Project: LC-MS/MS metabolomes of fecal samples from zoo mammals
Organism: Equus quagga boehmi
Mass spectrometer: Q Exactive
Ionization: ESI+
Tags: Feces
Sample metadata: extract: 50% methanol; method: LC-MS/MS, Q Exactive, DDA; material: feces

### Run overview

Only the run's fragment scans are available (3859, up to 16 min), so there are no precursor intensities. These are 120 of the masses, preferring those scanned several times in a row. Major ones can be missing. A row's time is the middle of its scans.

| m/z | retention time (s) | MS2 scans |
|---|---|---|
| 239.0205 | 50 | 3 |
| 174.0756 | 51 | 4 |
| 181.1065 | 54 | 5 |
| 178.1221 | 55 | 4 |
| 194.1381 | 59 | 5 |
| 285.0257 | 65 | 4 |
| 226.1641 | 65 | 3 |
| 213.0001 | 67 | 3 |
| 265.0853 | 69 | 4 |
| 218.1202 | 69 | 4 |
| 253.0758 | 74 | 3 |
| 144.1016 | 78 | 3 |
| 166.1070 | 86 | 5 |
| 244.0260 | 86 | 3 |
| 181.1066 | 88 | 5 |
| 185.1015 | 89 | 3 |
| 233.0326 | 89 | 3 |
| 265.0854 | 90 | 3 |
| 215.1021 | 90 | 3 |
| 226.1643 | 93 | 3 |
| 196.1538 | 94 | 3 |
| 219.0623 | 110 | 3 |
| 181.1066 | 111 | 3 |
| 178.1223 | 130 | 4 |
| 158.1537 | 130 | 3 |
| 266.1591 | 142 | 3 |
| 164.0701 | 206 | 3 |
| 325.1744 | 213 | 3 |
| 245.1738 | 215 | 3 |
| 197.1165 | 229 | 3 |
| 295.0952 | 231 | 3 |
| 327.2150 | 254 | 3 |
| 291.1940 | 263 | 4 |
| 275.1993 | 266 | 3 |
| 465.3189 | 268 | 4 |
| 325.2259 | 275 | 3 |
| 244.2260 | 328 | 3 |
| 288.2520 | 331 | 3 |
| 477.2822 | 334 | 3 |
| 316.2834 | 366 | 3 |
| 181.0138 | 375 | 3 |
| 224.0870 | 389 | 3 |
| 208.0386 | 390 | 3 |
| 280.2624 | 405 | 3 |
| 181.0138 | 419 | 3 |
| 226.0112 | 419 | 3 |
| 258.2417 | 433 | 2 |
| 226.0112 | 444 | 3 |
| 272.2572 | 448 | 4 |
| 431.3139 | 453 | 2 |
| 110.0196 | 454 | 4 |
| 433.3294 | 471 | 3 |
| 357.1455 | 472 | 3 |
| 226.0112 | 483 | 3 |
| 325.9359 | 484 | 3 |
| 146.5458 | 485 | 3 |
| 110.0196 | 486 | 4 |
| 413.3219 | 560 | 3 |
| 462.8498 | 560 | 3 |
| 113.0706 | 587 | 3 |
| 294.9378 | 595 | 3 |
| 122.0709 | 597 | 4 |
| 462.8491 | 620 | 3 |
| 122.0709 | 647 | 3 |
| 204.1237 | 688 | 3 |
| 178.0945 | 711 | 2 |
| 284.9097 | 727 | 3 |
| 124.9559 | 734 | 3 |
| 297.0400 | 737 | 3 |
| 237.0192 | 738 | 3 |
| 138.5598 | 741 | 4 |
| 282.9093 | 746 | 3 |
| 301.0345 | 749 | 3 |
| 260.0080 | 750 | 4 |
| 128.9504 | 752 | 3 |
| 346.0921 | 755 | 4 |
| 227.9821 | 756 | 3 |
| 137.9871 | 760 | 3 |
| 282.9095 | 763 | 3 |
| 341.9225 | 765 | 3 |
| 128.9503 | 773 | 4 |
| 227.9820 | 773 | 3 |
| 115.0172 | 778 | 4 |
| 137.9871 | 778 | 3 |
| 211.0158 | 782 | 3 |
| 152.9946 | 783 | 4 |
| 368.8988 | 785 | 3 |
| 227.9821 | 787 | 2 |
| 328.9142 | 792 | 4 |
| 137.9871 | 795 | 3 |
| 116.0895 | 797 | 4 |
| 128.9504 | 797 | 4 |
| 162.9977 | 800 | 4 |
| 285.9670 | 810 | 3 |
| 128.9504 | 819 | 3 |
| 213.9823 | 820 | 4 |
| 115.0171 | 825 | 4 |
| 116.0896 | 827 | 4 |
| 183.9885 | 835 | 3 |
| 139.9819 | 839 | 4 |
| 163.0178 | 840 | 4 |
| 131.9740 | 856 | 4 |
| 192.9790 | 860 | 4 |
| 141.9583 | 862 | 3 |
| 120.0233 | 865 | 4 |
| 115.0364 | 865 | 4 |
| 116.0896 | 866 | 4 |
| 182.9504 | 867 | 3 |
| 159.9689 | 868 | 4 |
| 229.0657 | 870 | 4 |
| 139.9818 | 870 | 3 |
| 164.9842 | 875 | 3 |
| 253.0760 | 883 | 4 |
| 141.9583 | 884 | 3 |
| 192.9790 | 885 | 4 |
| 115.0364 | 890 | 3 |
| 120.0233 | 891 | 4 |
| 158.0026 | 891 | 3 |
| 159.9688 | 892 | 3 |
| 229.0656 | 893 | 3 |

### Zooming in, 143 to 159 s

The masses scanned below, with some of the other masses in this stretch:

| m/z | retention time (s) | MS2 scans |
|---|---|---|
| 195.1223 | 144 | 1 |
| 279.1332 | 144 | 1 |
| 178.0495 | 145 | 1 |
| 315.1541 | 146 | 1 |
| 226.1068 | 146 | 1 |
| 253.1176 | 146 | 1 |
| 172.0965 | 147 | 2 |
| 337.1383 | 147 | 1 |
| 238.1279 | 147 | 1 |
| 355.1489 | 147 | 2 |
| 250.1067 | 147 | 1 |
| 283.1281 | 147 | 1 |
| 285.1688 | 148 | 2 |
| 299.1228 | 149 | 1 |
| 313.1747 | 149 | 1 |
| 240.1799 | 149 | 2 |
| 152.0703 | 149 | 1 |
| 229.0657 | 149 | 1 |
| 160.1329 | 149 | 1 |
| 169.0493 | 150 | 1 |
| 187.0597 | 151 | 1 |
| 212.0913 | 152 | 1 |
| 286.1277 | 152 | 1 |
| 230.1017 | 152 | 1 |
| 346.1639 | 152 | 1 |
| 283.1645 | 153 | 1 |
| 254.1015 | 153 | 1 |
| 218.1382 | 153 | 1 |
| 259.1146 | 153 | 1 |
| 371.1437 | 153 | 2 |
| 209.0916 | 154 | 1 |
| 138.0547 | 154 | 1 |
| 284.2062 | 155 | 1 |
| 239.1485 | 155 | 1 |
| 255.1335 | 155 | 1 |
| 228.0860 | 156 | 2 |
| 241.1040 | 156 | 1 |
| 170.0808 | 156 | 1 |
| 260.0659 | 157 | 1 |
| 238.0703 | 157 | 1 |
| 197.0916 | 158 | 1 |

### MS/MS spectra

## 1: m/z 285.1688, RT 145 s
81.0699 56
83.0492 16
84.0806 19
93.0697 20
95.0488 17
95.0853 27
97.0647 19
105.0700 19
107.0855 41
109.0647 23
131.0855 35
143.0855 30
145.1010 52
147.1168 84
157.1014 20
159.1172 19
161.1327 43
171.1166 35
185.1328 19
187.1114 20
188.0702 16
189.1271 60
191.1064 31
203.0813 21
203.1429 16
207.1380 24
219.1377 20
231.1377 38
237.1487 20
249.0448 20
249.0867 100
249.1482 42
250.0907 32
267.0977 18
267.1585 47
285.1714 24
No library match. No confident formula. Mass differences fit H2O to 267.1585, 2 H2O to 249.1482, 3 H2O to 231.1377. By mass alone: 171.1166 C13H15+, 161.1327 C12H17+, 159.1172 C12H15+, 157.1014 C12H13+, 147.1168 C11H15+, 145.1010 C11H13+, 143.0855 C11H11+, 131.0855 C10H11+, 109.0647 C7H9O+, 107.0855 C8H11+, 105.0700 C8H9+, 97.0647 C6H9O+, 95.0853 C7H11+, 93.0697 C7H9+, 84.0806 C5H10N+, 83.0492 C5H7O+, 81.0699 C6H9+. Possible markers: 84.0806 (lysine or pipecolate immonium).

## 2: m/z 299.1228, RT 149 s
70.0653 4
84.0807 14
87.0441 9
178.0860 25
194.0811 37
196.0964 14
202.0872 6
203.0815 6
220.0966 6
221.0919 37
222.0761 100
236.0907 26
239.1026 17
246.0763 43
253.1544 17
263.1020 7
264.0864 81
Ion formula C13H19N2O6+; adduct and structure open.
Annotated peaks:
- 70.0653 = C4H8N+
- 84.0807 = C5H10N+
- 87.0441 = C4H7O2+
- 178.0860 = C10H12NO2+
- 194.0811 = C10H12NO3+
- 196.0964 = C10H14NO3+
- 203.0815 = C11H11N2O2+
- 220.0966 = C12H14NO3+
- 221.0919 = C11H13N2O3+
- 222.0761 = C11H12NO4+
- 236.0907 = C12H14NO4+
- 239.1026 = C11H15N2O4+
- 246.0763 = C13H12NO4+
- 263.1020 = C13H15N2O4+
- 264.0864 = C13H14NO5+

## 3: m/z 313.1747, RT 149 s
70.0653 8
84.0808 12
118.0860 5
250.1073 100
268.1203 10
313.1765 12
Ion formula probably C15H25N2O5+.
Annotated peaks:
- 70.0653 = C4H8N+
- 84.0808 = C5H10N+
- 118.0860 = C5H12NO2+
- 250.1073 = C13H16NO4+
- 313.1765 = C15H25N2O5+ (precursor)

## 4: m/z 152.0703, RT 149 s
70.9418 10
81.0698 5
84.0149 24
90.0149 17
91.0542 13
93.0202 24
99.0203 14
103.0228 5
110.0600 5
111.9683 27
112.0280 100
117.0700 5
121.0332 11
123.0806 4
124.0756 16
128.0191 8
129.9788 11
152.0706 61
Ion formula probably C8H10NO2+. A better scan would help confirm this. Some main peaks are unassigned, so the spectrum may be mixed.

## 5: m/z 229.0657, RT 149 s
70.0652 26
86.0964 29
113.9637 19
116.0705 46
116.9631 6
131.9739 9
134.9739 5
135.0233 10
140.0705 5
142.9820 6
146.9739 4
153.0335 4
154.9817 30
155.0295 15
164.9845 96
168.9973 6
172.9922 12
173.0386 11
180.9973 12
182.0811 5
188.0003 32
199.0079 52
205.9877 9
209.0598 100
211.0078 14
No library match. No confident formula. Mass differences fit HF to 209.0598. By mass alone: 116.0705 C5H10NO2+, 86.0964 C5H12N+, 70.0652 C4H8N+. Possible markers: 86.0964 (leucine or isoleucine immonium), 70.0652 (proline immonium).

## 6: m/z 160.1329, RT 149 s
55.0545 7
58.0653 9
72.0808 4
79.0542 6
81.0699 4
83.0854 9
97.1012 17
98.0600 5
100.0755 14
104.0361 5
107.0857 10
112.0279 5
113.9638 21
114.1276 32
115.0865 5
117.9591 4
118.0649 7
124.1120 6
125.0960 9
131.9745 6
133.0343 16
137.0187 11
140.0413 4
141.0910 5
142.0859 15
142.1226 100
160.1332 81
Ion formula C8H18NO2+; adduct and structure open.
Annotated peaks:
- 55.0545 = C4H7+
- 58.0653 = C3H8N+
- 72.0808 = C4H10N+
- 79.0542 = C6H7+
- 81.0699 = C6H9+
- 83.0854 = C6H11+
- 97.1012 = C7H13+
- 98.0600 = C5H8NO+
- 100.0755 = C5H10NO+
- 107.0857 = C8H11+
- 114.1276 = C7H16N+
- 124.1120 = C8H14N+
- 125.0960 = C8H13O+
- 142.1226 = C8H16NO+
- 160.1332 = C8H18NO2+ (precursor)

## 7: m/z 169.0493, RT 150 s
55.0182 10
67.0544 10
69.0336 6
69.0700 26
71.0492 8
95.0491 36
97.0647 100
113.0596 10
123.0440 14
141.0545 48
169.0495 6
Ion formula C8H9O4+; adduct and structure open.
Chance of each structure for C8H8O4 [M+H]+:
- 0.11 Norcantharidin, O=C1OC(=O)C2C3CCC(O3)C12
- 0.89 not listed
Annotated peaks:
- 55.0182 = C3H3O+
- 67.0544 = C5H7+
- 69.0336 = C4H5O+
- 69.0700 = C5H9+
- 71.0492 = C4H7O+
- 95.0491 = C6H7O+
- 97.0647 = C6H9O+
- 113.0596 = C6H9O2+
- 123.0440 = C7H7O2+
- 141.0545 = C7H9O3+
- 169.0495 = C8H9O4+ (precursor)

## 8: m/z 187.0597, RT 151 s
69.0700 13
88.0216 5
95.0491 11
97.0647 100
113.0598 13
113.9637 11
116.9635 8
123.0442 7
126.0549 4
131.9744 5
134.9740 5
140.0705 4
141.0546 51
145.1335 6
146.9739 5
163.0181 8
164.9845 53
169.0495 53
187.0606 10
Ion formula probably C8H11O5+.
Chance of each structure for C8H10O5 [M+H]+:
- 0.22 Endothall, O=C(O)C1C2CCC(O2)C1C(=O)O
- 0.78 not listed
Annotated peaks:
- 69.0700 = C5H9+
- 95.0491 = C6H7O+
- 97.0647 = C6H9O+
- 113.0598 = C6H9O2+
- 123.0442 = C7H7O2+
- 141.0546 = C7H9O3+
- 169.0495 = C8H9O4+
- 187.0606 = C8H11O5+ (precursor)

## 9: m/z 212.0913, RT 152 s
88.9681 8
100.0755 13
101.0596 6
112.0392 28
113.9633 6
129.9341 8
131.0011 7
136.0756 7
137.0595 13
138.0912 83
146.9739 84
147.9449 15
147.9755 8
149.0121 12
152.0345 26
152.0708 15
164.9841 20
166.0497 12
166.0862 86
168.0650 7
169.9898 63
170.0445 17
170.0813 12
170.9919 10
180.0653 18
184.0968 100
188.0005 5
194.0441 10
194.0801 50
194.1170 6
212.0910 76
Ion formula C10H14NO4+; adduct and structure open.
Annotated peaks:
- 100.0755 = C5H10NO+
- 101.0596 = C5H9O2+
- 112.0392 = C5H6NO2+
- 136.0756 = C8H10NO+
- 137.0595 = C8H9O2+
- 138.0912 = C8H12NO+
- 152.0345 = C7H6NO3+
- 152.0708 = C8H10NO2+
- 166.0497 = C8H8NO3+
- 166.0862 = C9H12NO2+
- 168.0650 = C8H10NO3+
- 170.0445 = C7H8NO4+
- 170.0813 = C8H12NO3+
- 180.0653 = C9H10NO3+
- 184.0968 = C9H14NO3+
- 212.0910 = C10H14NO4+ (precursor)

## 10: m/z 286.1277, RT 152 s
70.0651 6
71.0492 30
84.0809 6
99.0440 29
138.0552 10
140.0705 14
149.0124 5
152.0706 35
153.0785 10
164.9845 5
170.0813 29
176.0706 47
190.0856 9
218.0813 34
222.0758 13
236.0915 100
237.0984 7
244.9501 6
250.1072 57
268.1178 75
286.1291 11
Ion C13H20NO6+, likely [M+H]+ of C13H19NO6; structure open.
Chance of each structure for C13H19NO6 [M+H]+:
- 0.10 COC1=C(N2C(=O)CCC2CO)CC(O)(CO)CC1=O
- 0.90 not listed
Annotated peaks:
- 70.0651 = C4H8N+
- 71.0492 = C4H7O+
- 84.0809 = C5H10N+
- 99.0440 = C5H7O2+
- 138.0552 = C7H8NO2+
- 140.0705 = C7H10NO2+
- 152.0706 = C8H10NO2+
- 170.0813 = C8H12NO3+
- 176.0706 = C10H10NO2+
- 190.0856 = C11H12NO2+
- 218.0813 = C12H12NO3+
- 222.0758 = C11H12NO4+
- 236.0915 = C12H14NO4+
- 250.1072 = C13H16NO4+
- 268.1178 = C13H18NO5+
- 286.1291 = C13H20NO6+ (precursor)

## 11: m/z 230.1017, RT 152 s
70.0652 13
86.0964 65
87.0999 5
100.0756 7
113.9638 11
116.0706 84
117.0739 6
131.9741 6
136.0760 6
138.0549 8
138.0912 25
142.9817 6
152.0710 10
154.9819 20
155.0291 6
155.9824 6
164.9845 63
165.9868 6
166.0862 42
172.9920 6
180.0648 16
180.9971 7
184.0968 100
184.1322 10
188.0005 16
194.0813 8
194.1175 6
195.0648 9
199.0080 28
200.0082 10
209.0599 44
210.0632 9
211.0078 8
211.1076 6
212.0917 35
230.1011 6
Ion C10H16NO5+, likely [M+H]+ of C10H15NO5; structure open. Class: Carboxylic acids and derivatives.
Annotated peaks:
- 70.0652 = C4H8N+
- 86.0964 = C5H12N+
- 100.0756 = C5H10NO+
- 116.0706 = C5H10NO2+
- 136.0760 = C8H10NO+
- 138.0549 = C7H8NO2+
- 138.0912 = C8H12NO+
- 152.0710 = C8H10NO2+
- 166.0862 = C9H12NO2+
- 180.0648 = C9H10NO3+
- 184.0968 = C9H14NO3+
- 194.0813 = C10H12NO3+
- 195.0648 = C10H11O4+
- 212.0917 = C10H14NO4+
- 230.1011 = C10H16NO5+ (precursor)

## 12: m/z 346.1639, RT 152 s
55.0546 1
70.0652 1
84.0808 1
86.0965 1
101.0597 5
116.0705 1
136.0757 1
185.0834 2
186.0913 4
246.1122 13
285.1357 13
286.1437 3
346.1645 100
The ion is best explained as C19H24NO5+.
Annotated peaks:
- 55.0546 = C4H7+
- 70.0652 = C4H8N+
- 84.0808 = C5H10N+
- 86.0965 = C5H12N+
- 101.0597 = C5H9O2+
- 116.0705 = C5H10NO2+
- 136.0757 = C8H10NO+
- 185.0834 = C12H11NO+•
- 186.0913 = C12H12NO+
- 246.1122 = C14H16NO3+
- 285.1357 = C17H19NO3+•
- 286.1437 = C17H20NO3+
- 346.1645 = C19H24NO5+ (precursor)

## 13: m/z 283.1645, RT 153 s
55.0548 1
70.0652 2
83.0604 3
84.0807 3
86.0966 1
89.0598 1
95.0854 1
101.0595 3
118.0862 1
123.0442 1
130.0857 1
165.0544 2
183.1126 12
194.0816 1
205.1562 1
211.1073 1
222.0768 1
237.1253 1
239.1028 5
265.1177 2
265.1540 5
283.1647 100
Ion formula probably C14H23N2O4+. Another ion of the same compound would help confirm this.
Annotated peaks:
- 55.0548 = C4H7+
- 70.0652 = C4H8N+
- 83.0604 = C4H7N2+
- 84.0807 = C5H10N+
- 86.0966 = C5H12N+
- 95.0854 = C7H11+
- 101.0595 = C5H9O2+
- 118.0862 = C5H12NO2+
- 123.0442 = C7H7O2+
- 130.0857 = C6H12NO2+
- 165.0544 = C9H9O3+
- 183.1126 = C9H15N2O2+
- 194.0816 = C10H12NO3+
- 211.1073 = C10H15N2O3+
- 239.1028 = C11H15N2O4+
- 265.1540 = C14H21N2O3+
- 283.1647 = C14H23N2O4+ (precursor)

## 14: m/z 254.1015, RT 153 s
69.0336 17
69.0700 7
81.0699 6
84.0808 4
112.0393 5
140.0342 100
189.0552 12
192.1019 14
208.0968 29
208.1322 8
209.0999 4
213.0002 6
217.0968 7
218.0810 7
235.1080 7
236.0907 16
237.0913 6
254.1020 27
Ion C12H16NO5+, likely [M+H]+ of C12H15NO5; structure open.
Annotated peaks:
- 69.0336 = C4H5O+
- 69.0700 = C5H9+
- 81.0699 = C6H9+
- 84.0808 = C5H10N+
- 112.0393 = C5H6NO2+
- 140.0342 = C6H6NO3+
- 189.0552 = C11H9O3+
- 192.1019 = C11H14NO2+
- 208.0968 = C11H14NO3+
- 218.0810 = C12H12NO3+
- 236.0907 = C12H14NO4+
- 254.1020 = C12H16NO5+ (precursor)

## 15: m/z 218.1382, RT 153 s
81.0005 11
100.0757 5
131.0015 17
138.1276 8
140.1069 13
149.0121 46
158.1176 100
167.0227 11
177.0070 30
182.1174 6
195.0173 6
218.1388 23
Ion formula probably C10H20NO4+.

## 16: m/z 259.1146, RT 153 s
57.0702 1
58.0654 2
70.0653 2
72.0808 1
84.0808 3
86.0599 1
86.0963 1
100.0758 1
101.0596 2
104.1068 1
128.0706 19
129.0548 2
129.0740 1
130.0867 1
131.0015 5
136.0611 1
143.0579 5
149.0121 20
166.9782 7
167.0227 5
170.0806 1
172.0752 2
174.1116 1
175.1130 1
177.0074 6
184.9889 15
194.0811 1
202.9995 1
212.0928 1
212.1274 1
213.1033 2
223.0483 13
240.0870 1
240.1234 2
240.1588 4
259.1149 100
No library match. No confident formula. By mass alone: 128.0706 C6H10NO2+, 104.1068 C5H14NO+, 101.0596 C5H9O2+, 86.0963 C5H12N+, 86.0599 C4H8NO+, 72.0808 C4H10N+, 58.0654 C3H8N+.

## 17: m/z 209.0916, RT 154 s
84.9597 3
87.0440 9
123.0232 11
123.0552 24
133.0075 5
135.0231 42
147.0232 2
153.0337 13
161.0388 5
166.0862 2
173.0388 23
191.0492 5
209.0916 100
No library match. No confident formula. By mass alone: 123.0552 C6H7N2O+, 87.0440 C4H7O2+.

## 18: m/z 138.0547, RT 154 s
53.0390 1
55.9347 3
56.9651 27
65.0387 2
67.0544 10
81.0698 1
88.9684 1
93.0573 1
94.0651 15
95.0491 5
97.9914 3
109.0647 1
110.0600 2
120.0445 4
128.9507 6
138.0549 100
Ion formula C7H8NO2+; adduct and structure open.

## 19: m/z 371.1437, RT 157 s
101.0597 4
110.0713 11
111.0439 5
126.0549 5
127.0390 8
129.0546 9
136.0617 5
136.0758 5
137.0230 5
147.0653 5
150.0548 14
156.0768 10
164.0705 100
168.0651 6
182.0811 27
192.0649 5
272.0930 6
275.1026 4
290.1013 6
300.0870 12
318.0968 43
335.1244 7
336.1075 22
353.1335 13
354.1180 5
Ion formula C16H23N2O8+; adduct and structure open.
Annotated peaks:
- 101.0597 = C5H9O2+
- 111.0439 = C6H7O2+
- 126.0549 = C6H8NO2+
- 127.0390 = C6H7O3+
- 129.0546 = C6H9O3+
- 136.0758 = C8H10NO+
- 137.0230 = C7H5O3+
- 147.0653 = C6H11O4+
- 150.0548 = C8H8NO2+
- 164.0705 = C9H10NO2+
- 168.0651 = C8H10NO3+
- 182.0811 = C9H12NO3+
- 192.0649 = C10H10NO3+
- 275.1026 = C14H15N2O4+
- 290.1013 = C15H16NO5+
- 300.0870 = C16H14NO5+
- 318.0968 = C16H16NO6+
- 335.1244 = C16H19N2O6+
- 336.1075 = C16H18NO7+
- 353.1335 = C16H21N2O7+
- 354.1180 = C16H20NO8+

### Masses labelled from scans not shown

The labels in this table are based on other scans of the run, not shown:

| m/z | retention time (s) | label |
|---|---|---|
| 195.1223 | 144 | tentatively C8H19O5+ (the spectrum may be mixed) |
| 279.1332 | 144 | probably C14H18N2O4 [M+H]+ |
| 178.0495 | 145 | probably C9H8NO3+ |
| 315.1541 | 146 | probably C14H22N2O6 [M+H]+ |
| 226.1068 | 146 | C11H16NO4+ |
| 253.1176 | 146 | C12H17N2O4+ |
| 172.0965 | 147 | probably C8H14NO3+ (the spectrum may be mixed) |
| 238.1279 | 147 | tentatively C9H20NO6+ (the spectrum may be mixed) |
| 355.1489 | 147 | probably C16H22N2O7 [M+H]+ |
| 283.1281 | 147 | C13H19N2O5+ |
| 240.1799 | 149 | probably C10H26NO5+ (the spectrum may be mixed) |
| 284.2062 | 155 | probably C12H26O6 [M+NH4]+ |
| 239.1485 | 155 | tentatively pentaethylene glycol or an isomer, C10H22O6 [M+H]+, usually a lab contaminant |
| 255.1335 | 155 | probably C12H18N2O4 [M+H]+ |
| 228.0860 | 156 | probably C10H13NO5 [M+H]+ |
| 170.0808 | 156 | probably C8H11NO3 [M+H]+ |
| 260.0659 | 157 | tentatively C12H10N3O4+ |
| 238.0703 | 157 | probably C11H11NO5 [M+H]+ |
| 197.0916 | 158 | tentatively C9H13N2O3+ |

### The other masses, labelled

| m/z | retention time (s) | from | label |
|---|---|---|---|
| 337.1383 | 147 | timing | probably [M+H-H2O]+ of the molecule that gives 355.1489 (C16H22N2O7) |
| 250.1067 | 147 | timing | probably [M+H-2H2O]+ of the molecule that gives 286.1277 (C13H19NO6) |
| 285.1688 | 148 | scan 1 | unassigned |
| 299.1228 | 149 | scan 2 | C13H19N2O6+ |
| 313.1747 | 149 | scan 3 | tentatively C15H25N2O5+ |
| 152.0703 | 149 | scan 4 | tentatively C8H10NO2+ (the spectrum may be mixed) |
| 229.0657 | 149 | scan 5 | unassigned |
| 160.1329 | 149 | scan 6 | C8H18NO2+ |
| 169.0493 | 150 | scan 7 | C8H9O4+ |
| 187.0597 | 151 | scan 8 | tentatively C8H11O5+ |
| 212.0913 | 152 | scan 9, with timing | probably [M+H-H2O]+ of the molecule that gives 230.1017 (C10H15NO5) |
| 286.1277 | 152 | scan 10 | probably C13H19NO6 [M+H]+ |
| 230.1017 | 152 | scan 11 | probably C10H15NO5 [M+H]+ |
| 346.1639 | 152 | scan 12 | C19H24NO5+ |
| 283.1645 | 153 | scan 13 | tentatively C14H23N2O4+ |
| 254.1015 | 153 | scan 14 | probably C12H15NO5 [M+H]+ |
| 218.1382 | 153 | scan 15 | tentatively C10H20NO4+ |
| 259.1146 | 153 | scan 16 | unassigned |
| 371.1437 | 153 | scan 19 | C16H23N2O8+ |
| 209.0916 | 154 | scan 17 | unassigned |
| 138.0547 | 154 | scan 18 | probably C7H8NO2+ |
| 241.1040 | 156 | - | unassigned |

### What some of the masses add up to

- At 147 s, 2 masses probably come from one molecule, C16H22N2O7: 355.1489 [M+H]+ and 337.1383 [M+H-H2O]+.
- At 152 s, 2 masses probably come from one molecule, C13H19NO6: 286.1277 [M+H]+ and 250.1067 [M+H-2H2O]+.
- At 152 s, 2 masses probably come from one molecule, C10H15NO5: 230.1017 [M+H]+ and 212.0913 [M+H-H2O]+.